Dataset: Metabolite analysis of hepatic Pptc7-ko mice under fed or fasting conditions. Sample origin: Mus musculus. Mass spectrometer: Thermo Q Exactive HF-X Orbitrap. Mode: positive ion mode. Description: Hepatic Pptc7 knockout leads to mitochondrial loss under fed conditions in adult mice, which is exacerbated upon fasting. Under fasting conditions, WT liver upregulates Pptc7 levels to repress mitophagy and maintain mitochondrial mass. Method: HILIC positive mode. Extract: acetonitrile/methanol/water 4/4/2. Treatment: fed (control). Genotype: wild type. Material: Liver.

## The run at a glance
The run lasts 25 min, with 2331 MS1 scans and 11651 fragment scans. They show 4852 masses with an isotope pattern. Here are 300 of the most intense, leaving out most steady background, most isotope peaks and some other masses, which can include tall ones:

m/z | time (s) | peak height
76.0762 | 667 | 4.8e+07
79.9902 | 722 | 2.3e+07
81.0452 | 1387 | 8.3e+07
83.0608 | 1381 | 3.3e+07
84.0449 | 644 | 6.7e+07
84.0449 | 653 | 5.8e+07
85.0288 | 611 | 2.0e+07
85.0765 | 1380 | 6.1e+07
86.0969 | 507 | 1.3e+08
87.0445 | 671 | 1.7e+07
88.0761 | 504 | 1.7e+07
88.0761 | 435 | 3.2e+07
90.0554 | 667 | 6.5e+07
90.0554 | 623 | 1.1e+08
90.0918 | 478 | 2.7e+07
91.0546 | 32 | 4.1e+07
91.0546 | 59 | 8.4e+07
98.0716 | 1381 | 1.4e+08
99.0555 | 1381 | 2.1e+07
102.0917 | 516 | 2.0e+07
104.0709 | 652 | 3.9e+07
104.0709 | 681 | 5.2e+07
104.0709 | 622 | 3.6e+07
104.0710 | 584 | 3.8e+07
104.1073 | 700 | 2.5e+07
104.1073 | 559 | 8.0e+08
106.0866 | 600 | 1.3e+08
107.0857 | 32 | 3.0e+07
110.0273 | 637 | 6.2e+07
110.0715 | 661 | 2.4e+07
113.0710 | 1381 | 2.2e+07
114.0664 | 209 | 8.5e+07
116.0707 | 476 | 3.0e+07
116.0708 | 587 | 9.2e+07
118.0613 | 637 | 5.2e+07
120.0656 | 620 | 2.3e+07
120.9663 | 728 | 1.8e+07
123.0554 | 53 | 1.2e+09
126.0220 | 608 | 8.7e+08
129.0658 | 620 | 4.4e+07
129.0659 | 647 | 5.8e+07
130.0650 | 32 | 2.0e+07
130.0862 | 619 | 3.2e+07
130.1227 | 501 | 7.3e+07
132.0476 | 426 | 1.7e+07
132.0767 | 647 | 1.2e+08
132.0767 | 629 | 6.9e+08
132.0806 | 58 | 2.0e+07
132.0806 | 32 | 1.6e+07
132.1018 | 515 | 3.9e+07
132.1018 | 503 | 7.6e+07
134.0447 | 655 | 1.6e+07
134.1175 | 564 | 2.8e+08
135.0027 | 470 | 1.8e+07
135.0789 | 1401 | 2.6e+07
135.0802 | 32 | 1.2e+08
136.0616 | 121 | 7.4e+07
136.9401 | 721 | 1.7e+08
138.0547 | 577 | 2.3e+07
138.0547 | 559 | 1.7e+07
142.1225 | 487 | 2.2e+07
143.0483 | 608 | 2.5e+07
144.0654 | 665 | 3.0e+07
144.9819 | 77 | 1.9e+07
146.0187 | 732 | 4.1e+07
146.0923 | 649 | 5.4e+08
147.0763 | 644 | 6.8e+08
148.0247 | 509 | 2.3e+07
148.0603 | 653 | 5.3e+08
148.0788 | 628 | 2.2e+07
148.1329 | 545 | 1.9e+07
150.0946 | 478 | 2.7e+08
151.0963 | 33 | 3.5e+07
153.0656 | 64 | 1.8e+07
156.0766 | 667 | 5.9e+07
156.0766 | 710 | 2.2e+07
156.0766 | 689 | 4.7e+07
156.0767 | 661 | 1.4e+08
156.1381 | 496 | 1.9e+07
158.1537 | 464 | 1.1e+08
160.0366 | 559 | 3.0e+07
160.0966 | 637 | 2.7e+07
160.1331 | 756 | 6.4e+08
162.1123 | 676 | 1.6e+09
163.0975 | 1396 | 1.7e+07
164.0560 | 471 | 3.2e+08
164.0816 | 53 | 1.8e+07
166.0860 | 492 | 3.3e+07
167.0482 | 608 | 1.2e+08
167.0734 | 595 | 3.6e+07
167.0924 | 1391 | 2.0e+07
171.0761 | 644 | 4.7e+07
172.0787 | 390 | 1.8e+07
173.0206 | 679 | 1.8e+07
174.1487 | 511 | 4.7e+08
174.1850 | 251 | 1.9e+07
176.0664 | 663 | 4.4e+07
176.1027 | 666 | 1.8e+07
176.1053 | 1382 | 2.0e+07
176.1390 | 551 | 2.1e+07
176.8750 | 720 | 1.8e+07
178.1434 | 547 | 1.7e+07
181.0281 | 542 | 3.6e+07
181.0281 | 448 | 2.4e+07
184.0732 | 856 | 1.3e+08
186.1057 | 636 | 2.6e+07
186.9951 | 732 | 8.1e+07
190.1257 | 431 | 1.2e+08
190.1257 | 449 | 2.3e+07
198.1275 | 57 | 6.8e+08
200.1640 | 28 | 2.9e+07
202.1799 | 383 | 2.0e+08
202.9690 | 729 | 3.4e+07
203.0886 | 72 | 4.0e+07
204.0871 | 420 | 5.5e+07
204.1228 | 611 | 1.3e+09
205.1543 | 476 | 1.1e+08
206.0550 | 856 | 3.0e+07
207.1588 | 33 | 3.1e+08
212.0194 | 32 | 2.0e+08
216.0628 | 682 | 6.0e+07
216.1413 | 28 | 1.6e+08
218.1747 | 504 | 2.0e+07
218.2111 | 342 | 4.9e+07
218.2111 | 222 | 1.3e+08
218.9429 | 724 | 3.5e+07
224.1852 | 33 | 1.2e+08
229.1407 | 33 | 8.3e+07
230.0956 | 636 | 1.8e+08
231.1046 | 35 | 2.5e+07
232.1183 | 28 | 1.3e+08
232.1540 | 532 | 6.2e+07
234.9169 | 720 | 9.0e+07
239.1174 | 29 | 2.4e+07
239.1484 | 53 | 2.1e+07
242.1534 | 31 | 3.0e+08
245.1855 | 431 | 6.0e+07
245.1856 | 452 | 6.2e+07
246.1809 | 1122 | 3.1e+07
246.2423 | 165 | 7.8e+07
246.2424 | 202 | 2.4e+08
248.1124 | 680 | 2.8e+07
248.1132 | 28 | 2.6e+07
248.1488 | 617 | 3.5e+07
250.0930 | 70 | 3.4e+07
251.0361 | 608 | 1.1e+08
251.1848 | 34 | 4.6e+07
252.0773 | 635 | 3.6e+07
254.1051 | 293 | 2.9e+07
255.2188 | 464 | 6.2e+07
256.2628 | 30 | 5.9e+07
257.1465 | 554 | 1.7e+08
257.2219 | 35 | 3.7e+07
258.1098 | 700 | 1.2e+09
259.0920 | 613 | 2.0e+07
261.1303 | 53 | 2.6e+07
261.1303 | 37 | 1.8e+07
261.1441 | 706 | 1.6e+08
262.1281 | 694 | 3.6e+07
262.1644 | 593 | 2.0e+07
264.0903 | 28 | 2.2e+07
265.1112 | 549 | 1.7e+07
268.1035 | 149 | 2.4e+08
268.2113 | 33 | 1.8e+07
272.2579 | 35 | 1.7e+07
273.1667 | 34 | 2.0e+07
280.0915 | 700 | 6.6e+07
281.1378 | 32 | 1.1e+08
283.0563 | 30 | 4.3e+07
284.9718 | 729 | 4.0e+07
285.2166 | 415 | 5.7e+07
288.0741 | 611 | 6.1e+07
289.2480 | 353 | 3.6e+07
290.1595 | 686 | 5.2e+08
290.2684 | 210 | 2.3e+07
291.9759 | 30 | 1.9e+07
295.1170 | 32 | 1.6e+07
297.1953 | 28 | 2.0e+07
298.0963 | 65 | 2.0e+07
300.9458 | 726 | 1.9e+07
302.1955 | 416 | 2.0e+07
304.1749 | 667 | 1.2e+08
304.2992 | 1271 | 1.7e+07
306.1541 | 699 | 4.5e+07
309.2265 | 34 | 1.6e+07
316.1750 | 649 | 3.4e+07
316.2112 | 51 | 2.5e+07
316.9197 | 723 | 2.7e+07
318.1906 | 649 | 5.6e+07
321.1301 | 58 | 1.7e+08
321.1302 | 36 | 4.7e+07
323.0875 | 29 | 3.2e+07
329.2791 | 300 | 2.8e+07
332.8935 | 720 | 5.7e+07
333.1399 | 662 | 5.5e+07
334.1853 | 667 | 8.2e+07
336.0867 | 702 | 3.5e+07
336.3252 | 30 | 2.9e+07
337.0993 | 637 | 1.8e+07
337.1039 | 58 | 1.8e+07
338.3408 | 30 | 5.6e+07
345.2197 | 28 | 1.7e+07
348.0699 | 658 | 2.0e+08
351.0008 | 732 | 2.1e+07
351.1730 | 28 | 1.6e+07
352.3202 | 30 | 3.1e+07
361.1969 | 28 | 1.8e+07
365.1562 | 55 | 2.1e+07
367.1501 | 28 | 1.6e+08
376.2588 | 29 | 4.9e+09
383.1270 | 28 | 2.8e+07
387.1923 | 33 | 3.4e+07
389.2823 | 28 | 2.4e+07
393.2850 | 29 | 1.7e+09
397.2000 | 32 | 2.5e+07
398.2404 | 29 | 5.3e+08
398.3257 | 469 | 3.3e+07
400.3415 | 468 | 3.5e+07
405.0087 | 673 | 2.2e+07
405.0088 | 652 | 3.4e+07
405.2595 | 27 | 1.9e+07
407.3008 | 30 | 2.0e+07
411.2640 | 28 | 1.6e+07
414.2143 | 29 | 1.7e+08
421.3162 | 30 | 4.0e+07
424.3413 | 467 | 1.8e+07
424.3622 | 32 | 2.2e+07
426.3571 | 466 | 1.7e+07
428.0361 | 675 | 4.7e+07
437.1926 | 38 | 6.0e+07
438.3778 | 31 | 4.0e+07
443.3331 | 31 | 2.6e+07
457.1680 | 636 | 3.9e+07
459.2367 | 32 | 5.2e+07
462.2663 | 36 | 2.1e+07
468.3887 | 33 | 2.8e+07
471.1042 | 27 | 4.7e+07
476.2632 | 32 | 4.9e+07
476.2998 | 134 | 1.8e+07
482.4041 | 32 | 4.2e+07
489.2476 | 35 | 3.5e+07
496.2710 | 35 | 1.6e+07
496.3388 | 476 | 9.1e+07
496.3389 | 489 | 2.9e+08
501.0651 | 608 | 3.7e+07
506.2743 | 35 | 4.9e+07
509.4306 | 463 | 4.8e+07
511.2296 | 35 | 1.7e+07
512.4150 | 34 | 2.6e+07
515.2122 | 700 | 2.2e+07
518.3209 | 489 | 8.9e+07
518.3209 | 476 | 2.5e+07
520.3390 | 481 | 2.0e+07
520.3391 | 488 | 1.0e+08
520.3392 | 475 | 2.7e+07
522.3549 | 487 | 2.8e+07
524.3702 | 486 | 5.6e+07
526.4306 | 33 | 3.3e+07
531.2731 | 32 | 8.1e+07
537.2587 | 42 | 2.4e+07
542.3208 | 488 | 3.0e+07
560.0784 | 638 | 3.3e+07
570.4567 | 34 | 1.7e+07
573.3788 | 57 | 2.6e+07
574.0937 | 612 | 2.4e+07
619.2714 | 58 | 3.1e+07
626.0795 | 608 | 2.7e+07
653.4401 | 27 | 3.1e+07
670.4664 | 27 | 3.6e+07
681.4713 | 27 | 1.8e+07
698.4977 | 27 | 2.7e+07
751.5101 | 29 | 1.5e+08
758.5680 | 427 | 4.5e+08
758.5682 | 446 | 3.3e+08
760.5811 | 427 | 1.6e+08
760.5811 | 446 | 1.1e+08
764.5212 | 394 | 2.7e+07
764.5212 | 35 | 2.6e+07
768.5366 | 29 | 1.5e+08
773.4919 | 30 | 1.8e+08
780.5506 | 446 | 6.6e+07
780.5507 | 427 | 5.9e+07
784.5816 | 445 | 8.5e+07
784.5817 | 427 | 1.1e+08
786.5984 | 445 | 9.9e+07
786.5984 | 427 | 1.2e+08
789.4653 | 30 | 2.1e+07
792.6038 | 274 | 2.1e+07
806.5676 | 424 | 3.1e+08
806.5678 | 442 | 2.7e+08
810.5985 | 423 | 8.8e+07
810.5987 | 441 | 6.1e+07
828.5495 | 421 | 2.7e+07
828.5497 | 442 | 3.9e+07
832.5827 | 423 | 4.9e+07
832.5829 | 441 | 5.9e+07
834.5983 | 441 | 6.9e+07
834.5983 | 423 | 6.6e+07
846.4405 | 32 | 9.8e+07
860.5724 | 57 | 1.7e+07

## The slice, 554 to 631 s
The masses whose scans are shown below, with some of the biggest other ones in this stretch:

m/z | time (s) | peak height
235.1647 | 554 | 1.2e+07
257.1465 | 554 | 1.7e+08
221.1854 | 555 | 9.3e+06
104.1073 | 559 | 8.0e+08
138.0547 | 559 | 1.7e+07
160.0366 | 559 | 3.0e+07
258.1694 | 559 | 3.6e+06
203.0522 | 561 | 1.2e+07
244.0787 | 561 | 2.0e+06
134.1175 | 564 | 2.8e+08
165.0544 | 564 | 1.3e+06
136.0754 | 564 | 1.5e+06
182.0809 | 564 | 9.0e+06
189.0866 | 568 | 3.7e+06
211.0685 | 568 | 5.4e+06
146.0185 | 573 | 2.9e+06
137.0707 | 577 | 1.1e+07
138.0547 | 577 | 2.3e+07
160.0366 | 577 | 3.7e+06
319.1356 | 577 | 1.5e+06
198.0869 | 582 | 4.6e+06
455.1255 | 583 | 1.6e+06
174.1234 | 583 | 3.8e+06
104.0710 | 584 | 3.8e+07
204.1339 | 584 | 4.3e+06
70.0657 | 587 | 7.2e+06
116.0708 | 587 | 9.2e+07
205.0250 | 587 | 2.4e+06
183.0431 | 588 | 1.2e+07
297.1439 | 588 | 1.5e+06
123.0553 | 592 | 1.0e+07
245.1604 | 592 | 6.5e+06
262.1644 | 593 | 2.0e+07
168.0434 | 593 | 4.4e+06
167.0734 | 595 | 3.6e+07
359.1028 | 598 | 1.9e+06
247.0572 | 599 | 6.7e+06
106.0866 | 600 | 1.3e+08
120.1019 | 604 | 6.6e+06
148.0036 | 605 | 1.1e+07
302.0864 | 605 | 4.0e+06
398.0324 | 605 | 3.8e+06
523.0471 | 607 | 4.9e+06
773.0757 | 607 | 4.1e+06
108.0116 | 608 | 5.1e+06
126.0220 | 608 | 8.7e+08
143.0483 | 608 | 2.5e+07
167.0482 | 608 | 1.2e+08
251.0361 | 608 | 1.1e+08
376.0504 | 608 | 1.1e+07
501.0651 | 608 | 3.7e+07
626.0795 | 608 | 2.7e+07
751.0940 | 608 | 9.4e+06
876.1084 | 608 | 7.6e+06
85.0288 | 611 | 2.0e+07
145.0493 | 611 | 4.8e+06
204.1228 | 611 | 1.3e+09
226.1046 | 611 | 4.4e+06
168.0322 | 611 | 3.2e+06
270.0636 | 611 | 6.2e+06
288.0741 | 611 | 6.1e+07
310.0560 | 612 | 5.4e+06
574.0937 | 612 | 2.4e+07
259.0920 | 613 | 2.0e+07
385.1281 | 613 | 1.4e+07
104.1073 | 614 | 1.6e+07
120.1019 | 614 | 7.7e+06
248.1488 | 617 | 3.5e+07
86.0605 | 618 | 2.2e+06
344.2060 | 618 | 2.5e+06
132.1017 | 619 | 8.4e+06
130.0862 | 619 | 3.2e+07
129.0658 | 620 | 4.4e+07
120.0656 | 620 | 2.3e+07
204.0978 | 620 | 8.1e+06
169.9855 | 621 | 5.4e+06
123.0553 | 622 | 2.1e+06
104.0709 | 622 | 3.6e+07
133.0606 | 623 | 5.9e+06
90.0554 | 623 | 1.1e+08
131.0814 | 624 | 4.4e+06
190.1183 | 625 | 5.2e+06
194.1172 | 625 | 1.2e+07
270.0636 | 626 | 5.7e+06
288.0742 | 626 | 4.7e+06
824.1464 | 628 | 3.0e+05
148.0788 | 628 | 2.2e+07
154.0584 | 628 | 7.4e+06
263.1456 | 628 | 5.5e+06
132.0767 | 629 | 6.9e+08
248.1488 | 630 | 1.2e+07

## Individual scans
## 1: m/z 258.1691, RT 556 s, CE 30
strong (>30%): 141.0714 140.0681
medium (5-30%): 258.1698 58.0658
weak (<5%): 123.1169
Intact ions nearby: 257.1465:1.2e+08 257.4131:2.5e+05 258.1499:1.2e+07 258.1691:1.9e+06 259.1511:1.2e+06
Composition C13H24NO4+; not identified further. This scan alone may not settle the call. The spectrum may be mixed.

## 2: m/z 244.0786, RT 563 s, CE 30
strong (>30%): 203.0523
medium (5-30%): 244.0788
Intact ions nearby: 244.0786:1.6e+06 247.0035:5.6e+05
Ion formula probably C8H15NNaO6+. This ion alone may not settle the call. Estimated probability 0.63.
Assigned peaks: 244.0788 C8H15NNaO6+ precursor | 203.0523 C6H12NaO6+

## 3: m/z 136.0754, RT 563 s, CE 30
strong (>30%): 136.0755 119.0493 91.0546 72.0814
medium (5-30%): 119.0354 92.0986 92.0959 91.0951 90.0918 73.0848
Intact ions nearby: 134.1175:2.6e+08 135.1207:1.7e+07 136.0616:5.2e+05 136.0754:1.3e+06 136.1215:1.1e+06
Composition C8H10NO+; not identified further. Possibly formed in the source. Estimated probability 1.00.
Assigned peaks: 136.0755 C8H10NO+ precursor | 119.0493 C8H7O+ | 91.0546 C7H7+

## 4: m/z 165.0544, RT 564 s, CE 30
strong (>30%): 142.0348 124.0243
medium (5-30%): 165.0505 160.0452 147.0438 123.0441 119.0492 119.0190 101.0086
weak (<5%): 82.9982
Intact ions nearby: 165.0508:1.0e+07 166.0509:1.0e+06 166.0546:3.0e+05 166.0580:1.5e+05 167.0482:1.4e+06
Composition C9H9O3+; not identified further. This ion alone may not settle the call. Much of the strong signal is not assigned to this ion. The spectrum may be mixed.

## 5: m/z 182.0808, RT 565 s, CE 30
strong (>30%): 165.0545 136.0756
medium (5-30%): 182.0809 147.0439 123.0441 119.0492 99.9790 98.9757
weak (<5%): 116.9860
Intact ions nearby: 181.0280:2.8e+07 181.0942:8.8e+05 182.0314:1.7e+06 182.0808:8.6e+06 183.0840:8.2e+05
Tyrosine, C9H11NO3, [M+H]+, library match (level 2). SMILES NC(Cc1ccc(O)cc1)C(=O)O.
Assigned peaks: 182.0809 C9H12NO3+ precursor | 165.0545 C9H9O3+ | 147.0439 C9H7O2+ | 136.0756 C8H10NO+ | 123.0441 C7H7O2+ | 119.0492 C8H7O+

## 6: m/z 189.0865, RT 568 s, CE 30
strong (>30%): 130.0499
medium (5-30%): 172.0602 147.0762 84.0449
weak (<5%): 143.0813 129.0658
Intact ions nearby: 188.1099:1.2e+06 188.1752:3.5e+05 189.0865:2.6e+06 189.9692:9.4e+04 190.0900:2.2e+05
Aceglutamide, C7H12N2O4, [M+H]+, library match (level 2). SMILES CC(O)=NC(CCC(=N)O)C(=O)O. Class: Organic acids and derivatives > Carboxylic acids and derivatives.
Assigned peaks: 172.0602 C7H10NO4+ | 147.0762 C5H11N2O3+ | 143.0813 C6H11N2O2+ | 130.0499 C5H8NO3+ | 129.0658 C5H9N2O2+ | 84.0449 C4H6NO+

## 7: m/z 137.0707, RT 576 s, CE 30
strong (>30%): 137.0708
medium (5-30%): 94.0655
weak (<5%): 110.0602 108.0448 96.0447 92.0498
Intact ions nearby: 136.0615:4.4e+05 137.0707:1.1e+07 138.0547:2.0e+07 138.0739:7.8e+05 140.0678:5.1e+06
Composition C7H9N2O+; not identified further. Estimated probability 1.00. Class: Pyridines and derivatives.
Assigned peaks: 137.0708 C7H9N2O+ precursor | 110.0602 C6H8NO+ | 108.0448 C6H6NO+ | 96.0447 C5H6NO+ | 94.0655 C6H8N+ | 92.0498 C6H6N+

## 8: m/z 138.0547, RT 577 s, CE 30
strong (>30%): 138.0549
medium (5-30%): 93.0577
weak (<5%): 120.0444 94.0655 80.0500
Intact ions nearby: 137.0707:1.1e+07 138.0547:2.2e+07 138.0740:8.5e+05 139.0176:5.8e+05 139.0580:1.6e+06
Composition C7H8NO2+; not identified further. Estimated probability 1.00.
Assigned peaks: 138.0549 C7H8NO2+ precursor | 120.0444 C7H6NO+ | 94.0655 C6H8N+ | 93.0577 C6H7N+• | 80.0500 C5H6N+

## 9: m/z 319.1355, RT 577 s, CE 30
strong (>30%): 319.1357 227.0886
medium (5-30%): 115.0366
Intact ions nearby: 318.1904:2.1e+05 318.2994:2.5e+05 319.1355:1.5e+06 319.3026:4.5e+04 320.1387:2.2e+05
Ion formula probably C12H24NaO8+. Estimated probability 0.76.
Assigned peaks: 319.1357 C12H24NaO8+ precursor | 227.0886 C9H16NaO5+ | 115.0366 C3H8NaO3+

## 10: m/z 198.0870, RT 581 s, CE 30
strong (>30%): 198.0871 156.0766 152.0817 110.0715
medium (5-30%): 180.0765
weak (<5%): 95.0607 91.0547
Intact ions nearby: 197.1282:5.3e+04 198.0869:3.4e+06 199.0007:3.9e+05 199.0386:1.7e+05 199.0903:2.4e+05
N-Acetylhistidine, C8H11N3O3, [M+H]+, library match (level 2). SMILES CC(=O)NC(Cc1cnc[nH]1)C(=O)O. Compound class: Organic acids and derivatives > Carboxylic acids and derivatives.
Assigned peaks: 198.0871 C8H12N3O3+ precursor | 180.0765 C8H10N3O2+ | 156.0766 C6H10N3O2+ | 152.0817 C7H10N3O+ | 110.0715 C5H8N3+ histidine immonium | 95.0607 C5H7N2+

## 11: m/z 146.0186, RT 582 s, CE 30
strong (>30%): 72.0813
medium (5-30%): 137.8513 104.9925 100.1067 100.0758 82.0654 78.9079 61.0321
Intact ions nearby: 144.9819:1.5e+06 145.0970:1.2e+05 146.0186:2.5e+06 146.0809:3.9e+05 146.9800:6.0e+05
Formula: undetermined. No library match.

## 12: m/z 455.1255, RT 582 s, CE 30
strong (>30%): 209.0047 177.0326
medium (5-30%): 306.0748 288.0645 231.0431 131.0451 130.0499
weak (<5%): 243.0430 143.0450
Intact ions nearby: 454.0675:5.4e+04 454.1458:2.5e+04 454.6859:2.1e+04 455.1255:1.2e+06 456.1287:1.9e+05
By mass alone: 130.0499 C5H8NO3+. Formula: undetermined. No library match.

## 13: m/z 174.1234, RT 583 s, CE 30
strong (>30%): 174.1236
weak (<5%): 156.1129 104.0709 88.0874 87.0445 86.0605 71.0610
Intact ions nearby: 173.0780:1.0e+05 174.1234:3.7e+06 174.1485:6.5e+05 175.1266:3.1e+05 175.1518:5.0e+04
Likely formula C7H15N3O2 ([M+H]+, ion C7H16N3O2+). Estimated probability 0.92.
Structure candidates for C7H15N3O2 [M+H]+, most likely first: 4-[[amino(dimethylamino)methylidene]amino]butanoic acid, CN(C)C(N)=NCCCC(=O)O, p=0.14 | something else, p=0.86
Assigned peaks: 174.1236 C7H16N3O2+ precursor | 156.1129 C7H14N3O+ | 104.0709 C4H10NO2+ | 88.0874 C3H10N3+ | 87.0445 C4H7O2+ | 86.0605 C4H8NO+ | 71.0610 C3H7N2+

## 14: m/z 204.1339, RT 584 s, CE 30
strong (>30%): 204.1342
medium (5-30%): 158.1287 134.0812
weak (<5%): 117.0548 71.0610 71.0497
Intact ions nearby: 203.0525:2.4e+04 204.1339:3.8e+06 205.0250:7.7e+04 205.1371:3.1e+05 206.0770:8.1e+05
Likely formula C8H17N3O3 ([M+H]+, ion C8H18N3O3+). Estimated probability 0.97.
Structure candidates for C8H17N3O3 [M+H]+, most likely first: CN=C(NC)NCCCC(O)C(=O)O (in silico), p=0.22 | something else, p=0.78
Assigned peaks: 204.1342 C8H18N3O3+ precursor | 158.1287 C7H16N3O+ | 134.0812 C5H12NO3+ | 117.0548 C5H9O3+ | 71.0610 C3H7N2+ | 71.0497 C4H7O+

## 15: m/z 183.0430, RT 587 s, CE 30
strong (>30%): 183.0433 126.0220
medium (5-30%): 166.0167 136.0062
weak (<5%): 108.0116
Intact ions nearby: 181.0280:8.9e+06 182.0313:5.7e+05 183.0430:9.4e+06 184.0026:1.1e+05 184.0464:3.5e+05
Likely formula C4H10N2O4S ([M+H]+, ion C4H11N2O4S+). Estimated probability 0.99.
Structure candidates for C4H10N2O4S [M+H]+, most likely first: 2-[(2-aminoacetyl)amino]ethanesulfonic acid, NCC(=O)NCCS(=O)(=O)O, p=0.46 | something else, p=0.54
Assigned peaks: 183.0433 C4H11N2O4S+ precursor | 166.0167 C4H8NO4S+ | 136.0062 C3H6NO3S+ | 126.0220 C2H8NO3S+ | 108.0116 C2H6NO2S+

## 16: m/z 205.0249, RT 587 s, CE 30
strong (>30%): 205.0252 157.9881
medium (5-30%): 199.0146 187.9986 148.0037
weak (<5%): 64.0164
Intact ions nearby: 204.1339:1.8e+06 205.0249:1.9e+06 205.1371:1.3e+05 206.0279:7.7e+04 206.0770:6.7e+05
Comes out with scan 15, and together they fit one molecule, C4H10N2O4S, as [M+H]+ there and [M+Na]+ here. Tentatively 2-[(2-aminoacetyl)amino]ethanesulfonic acid, NCC(=O)NCCS(=O)(=O)O (C4H10N2O4S, [M+Na]+). Estimated probability 0.70.
Structure candidates for C4H10N2O4S [M+Na]+, most likely first: 2-[(2-aminoacetyl)amino]ethanesulfonic acid, NCC(=O)NCCS(=O)(=O)O, p=0.70 | something else, p=0.30
Assigned peaks: 205.0252 C4H10N2NaO4S+ precursor | 187.9986 C4H7NNaO4S+ | 157.9881 C3H5NNaO3S+ | 148.0037 C2H7NNaO3S+

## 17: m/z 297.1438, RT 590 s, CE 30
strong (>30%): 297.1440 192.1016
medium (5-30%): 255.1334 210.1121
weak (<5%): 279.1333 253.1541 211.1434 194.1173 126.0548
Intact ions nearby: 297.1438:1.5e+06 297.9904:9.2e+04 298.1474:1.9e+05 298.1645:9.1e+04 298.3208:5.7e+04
Likely formula C14H20N2O5 ([M+H]+, ion C14H21N2O5+). Estimated probability 0.86.
Structure candidates for C14H20N2O5 [M+H]+, most likely first: CC(=O)NC(CCCCn1cc(O)c(=O)cc1C)C(=O)O (in silico), p=0.10 | CC(=O)NC(CCCCn1ccc(=O)c(O)c1C)C(=O)O (in silico), p=0.05 | CC(=O)NC(CCCCNCC(=O)c1ccco1)C(=O)O (in silico), p=0.03 | something else, p=0.82
Assigned peaks: 297.1440 C14H21N2O5+ precursor | 279.1333 C14H19N2O4+ | 255.1334 C12H19N2O4+ | 253.1541 C13H21N2O3+ | 210.1121 C11H16NO3+ | 194.1173 C11H16NO2+ | 192.1016 C11H14NO2+

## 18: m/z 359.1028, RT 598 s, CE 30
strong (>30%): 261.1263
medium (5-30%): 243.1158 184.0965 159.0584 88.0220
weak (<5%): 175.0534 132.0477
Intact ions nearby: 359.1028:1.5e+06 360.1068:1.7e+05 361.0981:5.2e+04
Likely Phosphopantetheine, CC(C)(COP(=O)(O)O)C(O)C(=O)NCCC(=O)NCCS (C11H23N2O7PS, [M+H]+). Estimated probability 0.80. Class: Organic phosphoric acids and derivatives.
Structure candidates for C11H23N2O7PS [M+H]+, most likely first: Phosphopantetheine, CC(C)(COP(=O)(O)O)C(O)C(=O)NCCC(=O)NCCS, p=0.80 | something else, p=0.20
Assigned peaks: 261.1263 C11H21N2O3S+ from *CC(C)(C)C(O)C(=O)NCCC(=O)NCCS | 184.0965 C9H14NO3+ | 159.0584 C6H11N2OS+ | 88.0220 C3H6NS+

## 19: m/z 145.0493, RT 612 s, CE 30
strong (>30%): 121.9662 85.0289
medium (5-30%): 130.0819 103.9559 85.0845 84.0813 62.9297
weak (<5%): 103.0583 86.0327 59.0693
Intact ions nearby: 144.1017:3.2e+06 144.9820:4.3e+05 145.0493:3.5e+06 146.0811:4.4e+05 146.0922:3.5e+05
Composition C6H9O4+; not identified further.

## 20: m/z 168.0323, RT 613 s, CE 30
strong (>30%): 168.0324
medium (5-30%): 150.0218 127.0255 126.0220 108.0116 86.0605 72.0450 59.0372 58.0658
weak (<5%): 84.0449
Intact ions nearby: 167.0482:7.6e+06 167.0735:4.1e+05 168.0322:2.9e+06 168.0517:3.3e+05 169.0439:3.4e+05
Tentatively 2-(2-oxoethylamino)ethanesulfonic acid, O=CCNCCS(=O)(=O)O (C4H9NO4S, [M+H]+). Estimated probability 0.54.
Structure candidates, most likely first: 2-(2-oxoethylamino)ethanesulfonic acid, O=CCNCCS(=O)(=O)O as [M+H]+, p=0.54 | 2-(2,2-dihydroxyethylamino)ethanesulfonic acid, O=S(=O)(O)CCNCC(O)O as [M+H-H2O]+, p=0.10 | N-Acetyltaurine, CC(=O)NCCS(=O)(=O)O as [M+H]+, p=0.06 | something else, p=0.30
Assigned peaks: 168.0324 C4H10NO4S+ precursor | 150.0218 C4H8NO3S+ | 126.0220 C2H8NO3S+ | 108.0116 C2H6NO2S+ | 86.0605 C4H8NO+ | 84.0449 C4H6NO+ | 72.0450 C3H6NO+ | 58.0658 C3H8N+

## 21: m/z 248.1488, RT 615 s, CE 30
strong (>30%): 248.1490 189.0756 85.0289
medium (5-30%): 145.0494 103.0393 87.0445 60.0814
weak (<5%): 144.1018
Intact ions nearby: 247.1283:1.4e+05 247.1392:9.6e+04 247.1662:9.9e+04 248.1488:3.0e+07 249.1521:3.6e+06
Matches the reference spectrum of CAR 4:0;O: C11H21NO5, ion [M+H]+.
Assigned peaks: 248.1490 C11H22NO5+ precursor | 189.0756 C8H13O5+ | 144.1018 C7H14NO2+ | 103.0393 C4H7O3+ | 85.0289 C4H5O2+ | 60.0814 C3H10N+

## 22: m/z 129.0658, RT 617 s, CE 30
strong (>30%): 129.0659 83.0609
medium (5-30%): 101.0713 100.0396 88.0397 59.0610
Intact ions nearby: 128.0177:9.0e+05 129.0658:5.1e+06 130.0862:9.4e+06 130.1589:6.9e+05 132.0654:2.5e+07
Likely formula C5H8N2O2 ([M+H]+, ion C5H9N2O2+). Estimated probability 0.85. Class: Carboxylic acids and derivatives.
Structure candidates for C5H8N2O2 [M+H]+, most likely first: 1,2,5,6-tetrahydropyrimidine-6-carboxylic acid, O=C(O)C1CC=NCN1, p=0.10 | 1,2,3,6-tetrahydropyrazine-2-carboxylic acid, O=C(O)C1CN=CCN1, p=0.08 | something else, p=0.82
Assigned peaks: 129.0659 C5H9N2O2+ precursor | 101.0713 C4H9N2O+ | 100.0396 C4H6NO2+ | 88.0397 C3H6NO2+ | 83.0609 C4H7N2+ | 59.0610 C2H7N2+

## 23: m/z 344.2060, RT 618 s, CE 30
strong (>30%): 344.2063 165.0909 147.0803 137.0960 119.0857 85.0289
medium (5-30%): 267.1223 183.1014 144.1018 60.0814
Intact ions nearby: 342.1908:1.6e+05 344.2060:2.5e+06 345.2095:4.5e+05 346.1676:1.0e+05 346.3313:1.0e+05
Likely formula C17H29NO6 ([M+H]+, ion C17H30NO6+). Estimated probability 0.97.
Assigned peaks: 344.2063 C17H30NO6+ precursor | 267.1223 C14H19O5+ | 183.1014 C10H15O3+ | 165.0909 C10H13O2+ | 147.0803 C10H11O+ | 144.1018 C7H14NO2+ | 137.0960 C9H13O+ | 119.0857 C9H11+ | 85.0289 C4H5O2+ | 60.0814 C3H10N+

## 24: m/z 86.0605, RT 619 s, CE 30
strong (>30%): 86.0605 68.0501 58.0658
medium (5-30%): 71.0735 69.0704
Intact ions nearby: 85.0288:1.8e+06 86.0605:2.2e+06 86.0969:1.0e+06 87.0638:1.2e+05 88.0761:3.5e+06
Composition C4H8NO+; not identified further. Estimated probability 0.92.
Structure candidates for C4H7NO [M+H]+, most likely first: 2-Pyrrolidinone, OC1=NCCC1, p=0.14 | 2-iminobutanal, CCC(=N)C=O, p=0.12 | 1-(aziridin-2-yl)ethanone, CC(=O)C1CN1, p=0.04 | something else, p=0.70
Assigned peaks: 86.0605 C4H8NO+ precursor | 68.0501 C4H6N+ | 58.0658 C3H8N+

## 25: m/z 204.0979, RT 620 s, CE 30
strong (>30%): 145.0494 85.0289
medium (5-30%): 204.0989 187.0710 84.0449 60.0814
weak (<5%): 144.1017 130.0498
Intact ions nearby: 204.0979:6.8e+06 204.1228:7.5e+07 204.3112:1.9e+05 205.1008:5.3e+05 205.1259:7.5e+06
By mass alone: 145.0494 C6H9O4+, 85.0289 C4H5O2+, 84.0449 C4H6NO+. Possible markers: 85.0289 (the acylcarnitine marker). Formula: undetermined. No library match. The spectrum may be mixed.

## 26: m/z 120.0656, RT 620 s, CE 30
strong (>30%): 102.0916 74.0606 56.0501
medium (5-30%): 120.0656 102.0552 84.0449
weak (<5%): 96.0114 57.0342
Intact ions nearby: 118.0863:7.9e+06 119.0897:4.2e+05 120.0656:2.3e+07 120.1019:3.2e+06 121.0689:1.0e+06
threonine, C4H9NO3, [M+H]+, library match (level 2). SMILES CC(O)C(N)C(=O)O. Class: Organic acids and derivatives / Carboxylic acids and derivatives.
Assigned peaks: 120.0656 C4H10NO3+ precursor | 102.0552 C4H8NO2+ | 84.0449 C4H6NO+ | 74.0606 C3H8NO+ | 57.0342 C3H5O+ | 56.0501 C3H6N+

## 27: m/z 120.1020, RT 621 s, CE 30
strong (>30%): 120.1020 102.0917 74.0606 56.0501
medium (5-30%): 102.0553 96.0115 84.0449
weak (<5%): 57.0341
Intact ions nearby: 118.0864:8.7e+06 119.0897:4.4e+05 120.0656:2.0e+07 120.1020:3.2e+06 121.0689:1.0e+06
Composition C5H14NO2+; not identified further. Estimated probability 0.99.
Assigned peaks: 120.1020 C5H14NO2+ precursor | 102.0917 C5H12NO+ | 74.0606 C3H8NO+ | 56.0501 C3H6N+

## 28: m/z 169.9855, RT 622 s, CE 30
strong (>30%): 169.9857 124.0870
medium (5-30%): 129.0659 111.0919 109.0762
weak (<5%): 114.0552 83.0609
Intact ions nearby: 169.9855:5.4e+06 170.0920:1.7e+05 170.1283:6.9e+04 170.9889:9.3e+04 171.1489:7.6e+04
Formula: undetermined. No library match.

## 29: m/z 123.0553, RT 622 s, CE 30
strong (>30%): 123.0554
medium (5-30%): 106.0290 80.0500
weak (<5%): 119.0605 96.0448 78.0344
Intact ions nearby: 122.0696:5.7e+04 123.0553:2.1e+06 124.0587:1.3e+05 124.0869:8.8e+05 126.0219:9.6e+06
Composition C6H7N2O+; not identified further. Estimated probability 1.00.
Assigned peaks: 123.0554 C6H7N2O+ precursor | 106.0290 C6H4NO+ | 96.0448 C5H6NO+ | 80.0500 C5H6N+ | 78.0344 C5H4N+

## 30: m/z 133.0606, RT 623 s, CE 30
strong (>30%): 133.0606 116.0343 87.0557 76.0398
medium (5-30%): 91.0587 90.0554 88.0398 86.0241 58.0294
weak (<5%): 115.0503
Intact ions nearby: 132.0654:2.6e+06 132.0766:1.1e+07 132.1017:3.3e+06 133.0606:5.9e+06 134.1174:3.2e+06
Likely formula C4H8N2O3 ([M+H]+, ion C4H9N2O3+). Estimated probability 1.00. Class: Carboxylic acids and derivatives.
Assigned peaks: 133.0606 C4H9N2O3+ precursor | 116.0343 C4H6NO3+ | 115.0503 C4H7N2O2+ | 90.0554 C3H8NO2+ | 88.0398 C3H6NO2+ | 87.0557 C3H7N2O+ | 86.0241 C3H4NO2+ | 76.0398 C2H6NO2+ | 58.0294 C2H4NO+

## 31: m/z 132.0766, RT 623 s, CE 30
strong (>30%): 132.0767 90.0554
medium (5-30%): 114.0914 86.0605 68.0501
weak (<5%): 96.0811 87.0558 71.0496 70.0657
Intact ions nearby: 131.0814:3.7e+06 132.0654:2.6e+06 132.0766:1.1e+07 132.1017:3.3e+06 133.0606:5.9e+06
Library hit: Creatine; C4H9N3O2; [M+H]+; CN(CC(=O)O)C(=N)N.
Assigned peaks: 132.0767 C4H10N3O2+ precursor | 90.0554 C3H8NO2+ | 87.0558 C3H7N2O+

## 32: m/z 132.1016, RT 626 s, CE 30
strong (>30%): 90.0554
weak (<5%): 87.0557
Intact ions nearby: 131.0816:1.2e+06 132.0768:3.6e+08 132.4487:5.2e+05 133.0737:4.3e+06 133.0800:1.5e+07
Likely formula C6H13NO2 ([M+H]+, ion C6H14NO2+). Estimated probability 0.97.
Structure candidates for C6H13NO2 [M+H]+, most likely first: 2-(propan-2-ylamino)propanoic acid, CC(C)NC(C)C(=O)O, p=0.05 | Leucine, CC(C)CC(N)C(=O)O, p=0.05 | something else, p=0.90
Assigned peaks: 90.0554 C3H8NO2+

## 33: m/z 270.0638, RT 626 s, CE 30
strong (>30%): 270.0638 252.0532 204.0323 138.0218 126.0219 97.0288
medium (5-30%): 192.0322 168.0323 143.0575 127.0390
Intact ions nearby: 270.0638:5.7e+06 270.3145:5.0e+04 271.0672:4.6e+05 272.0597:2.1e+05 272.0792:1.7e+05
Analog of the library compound (O=C(O)C(O)C(O)C(O)C(O)CNCCS(=O)(=O)O); mass difference -34.0055, -H2O2. Likely C8H15NO7S, observed as [M+H]+. The scaffold is a hypothesis.
Assigned peaks: 270.0638 C8H16NO7S+ precursor | 252.0532 C8H14NO6S+ | 204.0323 C7H10NO4S+ | 192.0322 C6H10NO4S+ | 168.0323 C4H10NO4S+ | 138.0218 C3H8NO3S+ | 126.0219 C2H8NO3S+ | 97.0288 C5H5O2+

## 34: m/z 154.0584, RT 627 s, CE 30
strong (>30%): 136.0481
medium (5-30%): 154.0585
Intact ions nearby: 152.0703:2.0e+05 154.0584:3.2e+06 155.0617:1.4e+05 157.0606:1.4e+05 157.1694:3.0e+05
Elutes with scan 31, and together they fit one molecule, C4H9N3O2, as [M+H]+ there and [M+Na]+ here. Likely Creatine, CN(CC(=O)O)C(=N)N (C4H9N3O2, [M+Na]+). Estimated probability 0.75.
Structure candidates for C4H9N3O2 [M+Na]+, most likely first: Creatine, CN(CC(=O)O)C(=N)N, p=0.75 | 2-carbamimidamidopropanoic acid, CC(NC(=N)N)C(=O)O, p=0.06 | something else, p=0.19
Assigned peaks: 154.0585 C4H9N3NaO2+ precursor | 136.0481 C4H7N3NaO+

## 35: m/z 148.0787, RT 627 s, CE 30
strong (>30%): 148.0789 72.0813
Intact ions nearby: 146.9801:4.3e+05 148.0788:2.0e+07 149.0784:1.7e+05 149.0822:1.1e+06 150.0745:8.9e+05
Composition C6H14NOS+; not identified further. Estimated probability 0.99.
Assigned peaks: 148.0789 C6H14NOS+ precursor | 72.0813 C4H10N+

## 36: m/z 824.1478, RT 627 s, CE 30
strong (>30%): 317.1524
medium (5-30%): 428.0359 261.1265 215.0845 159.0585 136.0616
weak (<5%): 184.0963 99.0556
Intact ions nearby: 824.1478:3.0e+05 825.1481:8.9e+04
Putatively Propionyl-CoA (C24H40N7O17P3S, [M+H]+): CCC(=O)SCCNC(=O)CCNC(=O)C(O)C(C)(C)COP(=O)(O)OP(=O)(O)OCC1OC(n2cnc3c(N)ncnc32)C(O)C1OP(=O)(O)O. Class: Lipids and lipid-like molecules / Fatty Acyls.
Assigned peaks: 159.0585 C6H11N2OS+ | 136.0616 C5H6N5+ protonated adenine | 99.0556 C4H7N2O+

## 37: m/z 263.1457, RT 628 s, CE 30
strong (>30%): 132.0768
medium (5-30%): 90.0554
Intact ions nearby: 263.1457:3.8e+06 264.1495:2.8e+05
Comes out with scan 31, and together they fit one molecule, C4H9N3O2, as [M+H]+ there and [2M+H]+ here. So this ion is probably C8H19N6O4+.
Assigned peaks: 132.0768 C4H10N3O2+ | 90.0554 C3H8NO2+

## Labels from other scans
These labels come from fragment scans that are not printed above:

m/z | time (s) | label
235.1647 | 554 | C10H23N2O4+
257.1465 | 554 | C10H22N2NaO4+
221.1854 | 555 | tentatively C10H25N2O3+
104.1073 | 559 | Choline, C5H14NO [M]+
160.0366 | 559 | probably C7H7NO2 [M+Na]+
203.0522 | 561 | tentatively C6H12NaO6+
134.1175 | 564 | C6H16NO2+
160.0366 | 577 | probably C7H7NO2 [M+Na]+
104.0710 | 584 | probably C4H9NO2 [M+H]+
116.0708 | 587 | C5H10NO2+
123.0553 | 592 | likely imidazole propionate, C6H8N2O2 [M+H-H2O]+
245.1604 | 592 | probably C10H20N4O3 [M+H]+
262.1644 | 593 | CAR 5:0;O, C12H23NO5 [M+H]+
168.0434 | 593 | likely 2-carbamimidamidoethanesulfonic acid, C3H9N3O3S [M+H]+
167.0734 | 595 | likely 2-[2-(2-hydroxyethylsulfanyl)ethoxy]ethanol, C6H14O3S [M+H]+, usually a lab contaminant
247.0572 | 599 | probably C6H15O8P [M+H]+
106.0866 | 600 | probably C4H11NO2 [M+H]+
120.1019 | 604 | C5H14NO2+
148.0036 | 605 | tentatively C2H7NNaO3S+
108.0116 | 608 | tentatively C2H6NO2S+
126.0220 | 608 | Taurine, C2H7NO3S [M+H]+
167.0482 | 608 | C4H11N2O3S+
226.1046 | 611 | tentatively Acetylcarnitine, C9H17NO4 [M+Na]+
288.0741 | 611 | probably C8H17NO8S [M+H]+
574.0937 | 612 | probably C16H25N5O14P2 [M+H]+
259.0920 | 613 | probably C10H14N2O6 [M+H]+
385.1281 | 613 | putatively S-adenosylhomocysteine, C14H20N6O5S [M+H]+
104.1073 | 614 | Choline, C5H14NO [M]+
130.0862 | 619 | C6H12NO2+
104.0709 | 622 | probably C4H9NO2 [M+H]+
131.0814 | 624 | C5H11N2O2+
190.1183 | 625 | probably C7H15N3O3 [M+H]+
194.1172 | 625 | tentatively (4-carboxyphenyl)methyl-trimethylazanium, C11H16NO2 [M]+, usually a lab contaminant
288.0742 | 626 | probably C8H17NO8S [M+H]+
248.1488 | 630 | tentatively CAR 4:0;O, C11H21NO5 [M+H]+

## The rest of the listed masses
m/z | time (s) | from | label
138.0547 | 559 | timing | probably [M+H]+ of the molecule that gives 160.0366 (C7H7NO2)
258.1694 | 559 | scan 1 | probably C13H24NO4+ (the spectrum may be mixed)
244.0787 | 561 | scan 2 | tentatively C8H15NNaO6+
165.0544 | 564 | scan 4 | probably C9H9O3+ (the spectrum may be mixed)
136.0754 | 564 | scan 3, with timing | C8H10NO+, probably an in-source fragment of the molecule that gives 182.0809 (putatively Tyrosine)
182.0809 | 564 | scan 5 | putatively Tyrosine, C9H11NO3 [M+H]+
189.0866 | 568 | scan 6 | putatively Aceglutamide, C7H12N2O4 [M+H]+
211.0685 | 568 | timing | probably [M+Na]+ of the molecule that gives 189.0866 (putatively Aceglutamide)
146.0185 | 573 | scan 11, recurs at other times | unlabelled (perhaps background, or a peak's tail)
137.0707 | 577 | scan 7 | C7H9N2O+
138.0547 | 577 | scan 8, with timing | probably [M+H]+ of the molecule that gives 160.0366 (C7H7NO2)
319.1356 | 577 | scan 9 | tentatively C12H24NaO8+
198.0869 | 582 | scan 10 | putatively N-Acetylhistidine, C8H11N3O3 [M+H]+
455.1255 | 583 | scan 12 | unlabelled
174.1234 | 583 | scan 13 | probably C7H15N3O2 [M+H]+
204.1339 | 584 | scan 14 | probably C8H17N3O3 [M+H]+
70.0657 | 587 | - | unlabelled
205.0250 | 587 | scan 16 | tentatively 2-[(2-aminoacetyl)amino]ethanesulfonic acid, C4H10N2O4S [M+Na]+
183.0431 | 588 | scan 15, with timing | probably [M+H]+ of the molecule that gives 205.0250 (tentatively 2-[(2-aminoacetyl)amino]ethanesulfonic acid)
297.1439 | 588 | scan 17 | probably C14H20N2O5 [M+H]+
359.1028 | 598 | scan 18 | likely Phosphopantetheine, C11H23N2O7PS [M+H]+
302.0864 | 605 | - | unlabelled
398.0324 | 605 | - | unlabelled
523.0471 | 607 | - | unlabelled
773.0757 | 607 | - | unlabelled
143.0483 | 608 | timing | probably [M+NH4]+ of the molecule that gives 126.0220 (Taurine)
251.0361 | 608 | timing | probably [2M+H]+ of the molecule that gives 126.0220 (Taurine)
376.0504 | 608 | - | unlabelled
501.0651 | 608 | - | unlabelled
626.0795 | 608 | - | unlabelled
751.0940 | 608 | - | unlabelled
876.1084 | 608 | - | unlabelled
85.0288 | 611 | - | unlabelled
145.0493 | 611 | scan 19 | probably C6H9O4+
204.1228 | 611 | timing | probably [M+H]+ of the molecule that gives 226.1046 (tentatively Acetylcarnitine)
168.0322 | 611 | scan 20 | tentatively 2-(2-oxoethylamino)ethanesulfonic acid, C4H9NO4S [M+H]+
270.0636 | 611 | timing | probably [M+H-H2O]+ of the molecule that gives 288.0741 (C8H17NO8S)
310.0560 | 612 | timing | probably [M+Na]+ of the molecule that gives 288.0741 (C8H17NO8S)
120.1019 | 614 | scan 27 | C5H14NO2+
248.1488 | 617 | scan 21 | putatively CAR 4:0;O, C11H21NO5 [M+H]+
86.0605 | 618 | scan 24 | C4H8NO+
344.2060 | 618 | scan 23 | probably C17H29NO6 [M+H]+
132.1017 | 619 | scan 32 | probably C6H13NO2 [M+H]+
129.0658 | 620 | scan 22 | probably C5H8N2O2 [M+H]+
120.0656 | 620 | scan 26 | putatively threonine, C4H9NO3 [M+H]+
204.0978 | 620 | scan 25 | unlabelled
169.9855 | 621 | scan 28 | unlabelled
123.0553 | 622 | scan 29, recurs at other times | C6H7N2O+ (perhaps background, or a peak's tail)
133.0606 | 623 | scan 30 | probably C4H8N2O3 [M+H]+
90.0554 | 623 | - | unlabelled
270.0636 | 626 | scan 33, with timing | probably [M+H-H2O]+ of the molecule that gives 288.0742 (C8H17NO8S)
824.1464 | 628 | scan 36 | putatively Propionyl-CoA, C24H40N7O17P3S [M+H]+
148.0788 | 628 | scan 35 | C6H14NOS+
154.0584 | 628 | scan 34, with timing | probably [M+Na]+ of the molecule that gives 132.0767 (putatively Creatine)
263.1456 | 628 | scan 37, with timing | probably [2M+H]+ of the molecule that gives 132.0767 (putatively Creatine)
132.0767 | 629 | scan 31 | putatively Creatine, C4H9N3O2 [M+H]+

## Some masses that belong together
- At 559 s, 2 masses probably come from one molecule, C7H7NO2: 160.0366 [M+Na]+ and 138.0547 [M+H]+.
- At 564 s, 2 masses probably come from one molecule, putatively Tyrosine (C9H11NO3): 182.0809 [M+H]+ and 136.0754 fragment.
- At 568 s, 2 masses probably come from one molecule, putatively Aceglutamide (C7H12N2O4): 189.0866 [M+H]+ and 211.0685 [M+Na]+.
- At 577 s, 2 masses probably come from one molecule, C7H7NO2: 160.0366 [M+Na]+ and 138.0547 [M+H]+.
- At 587 s, 2 masses probably come from one molecule, tentatively 2-[(2-aminoacetyl)amino]ethanesulfonic acid (C4H10N2O4S): 205.0250 [M+Na]+ and 183.0431 [M+H]+.
- At 608 s, 3 masses probably come from one molecule, Taurine (C2H7NO3S): 126.0220 [M+H]+, 143.0483 [M+NH4]+ and 251.0361 [2M+H]+.
- At 611 s, 2 masses probably come from one molecule, tentatively Acetylcarnitine (C9H17NO4): 226.1046 [M+Na]+ and 204.1228 [M+H]+.
- At 611 s, 3 masses probably come from one molecule, C8H17NO8S: 288.0741 [M+H]+, 310.0560 [M+Na]+ and 270.0636 [M+H-H2O]+.
- At 626 s, 2 masses probably come from one molecule, C8H17NO8S: 288.0742 [M+H]+ and 270.0636 [M+H-H2O]+.
- At 629 s, 3 masses probably come from one molecule, putatively Creatine (C4H9N3O2): 132.0767 [M+H]+, 154.0584 [M+Na]+ and 263.1456 [2M+H]+.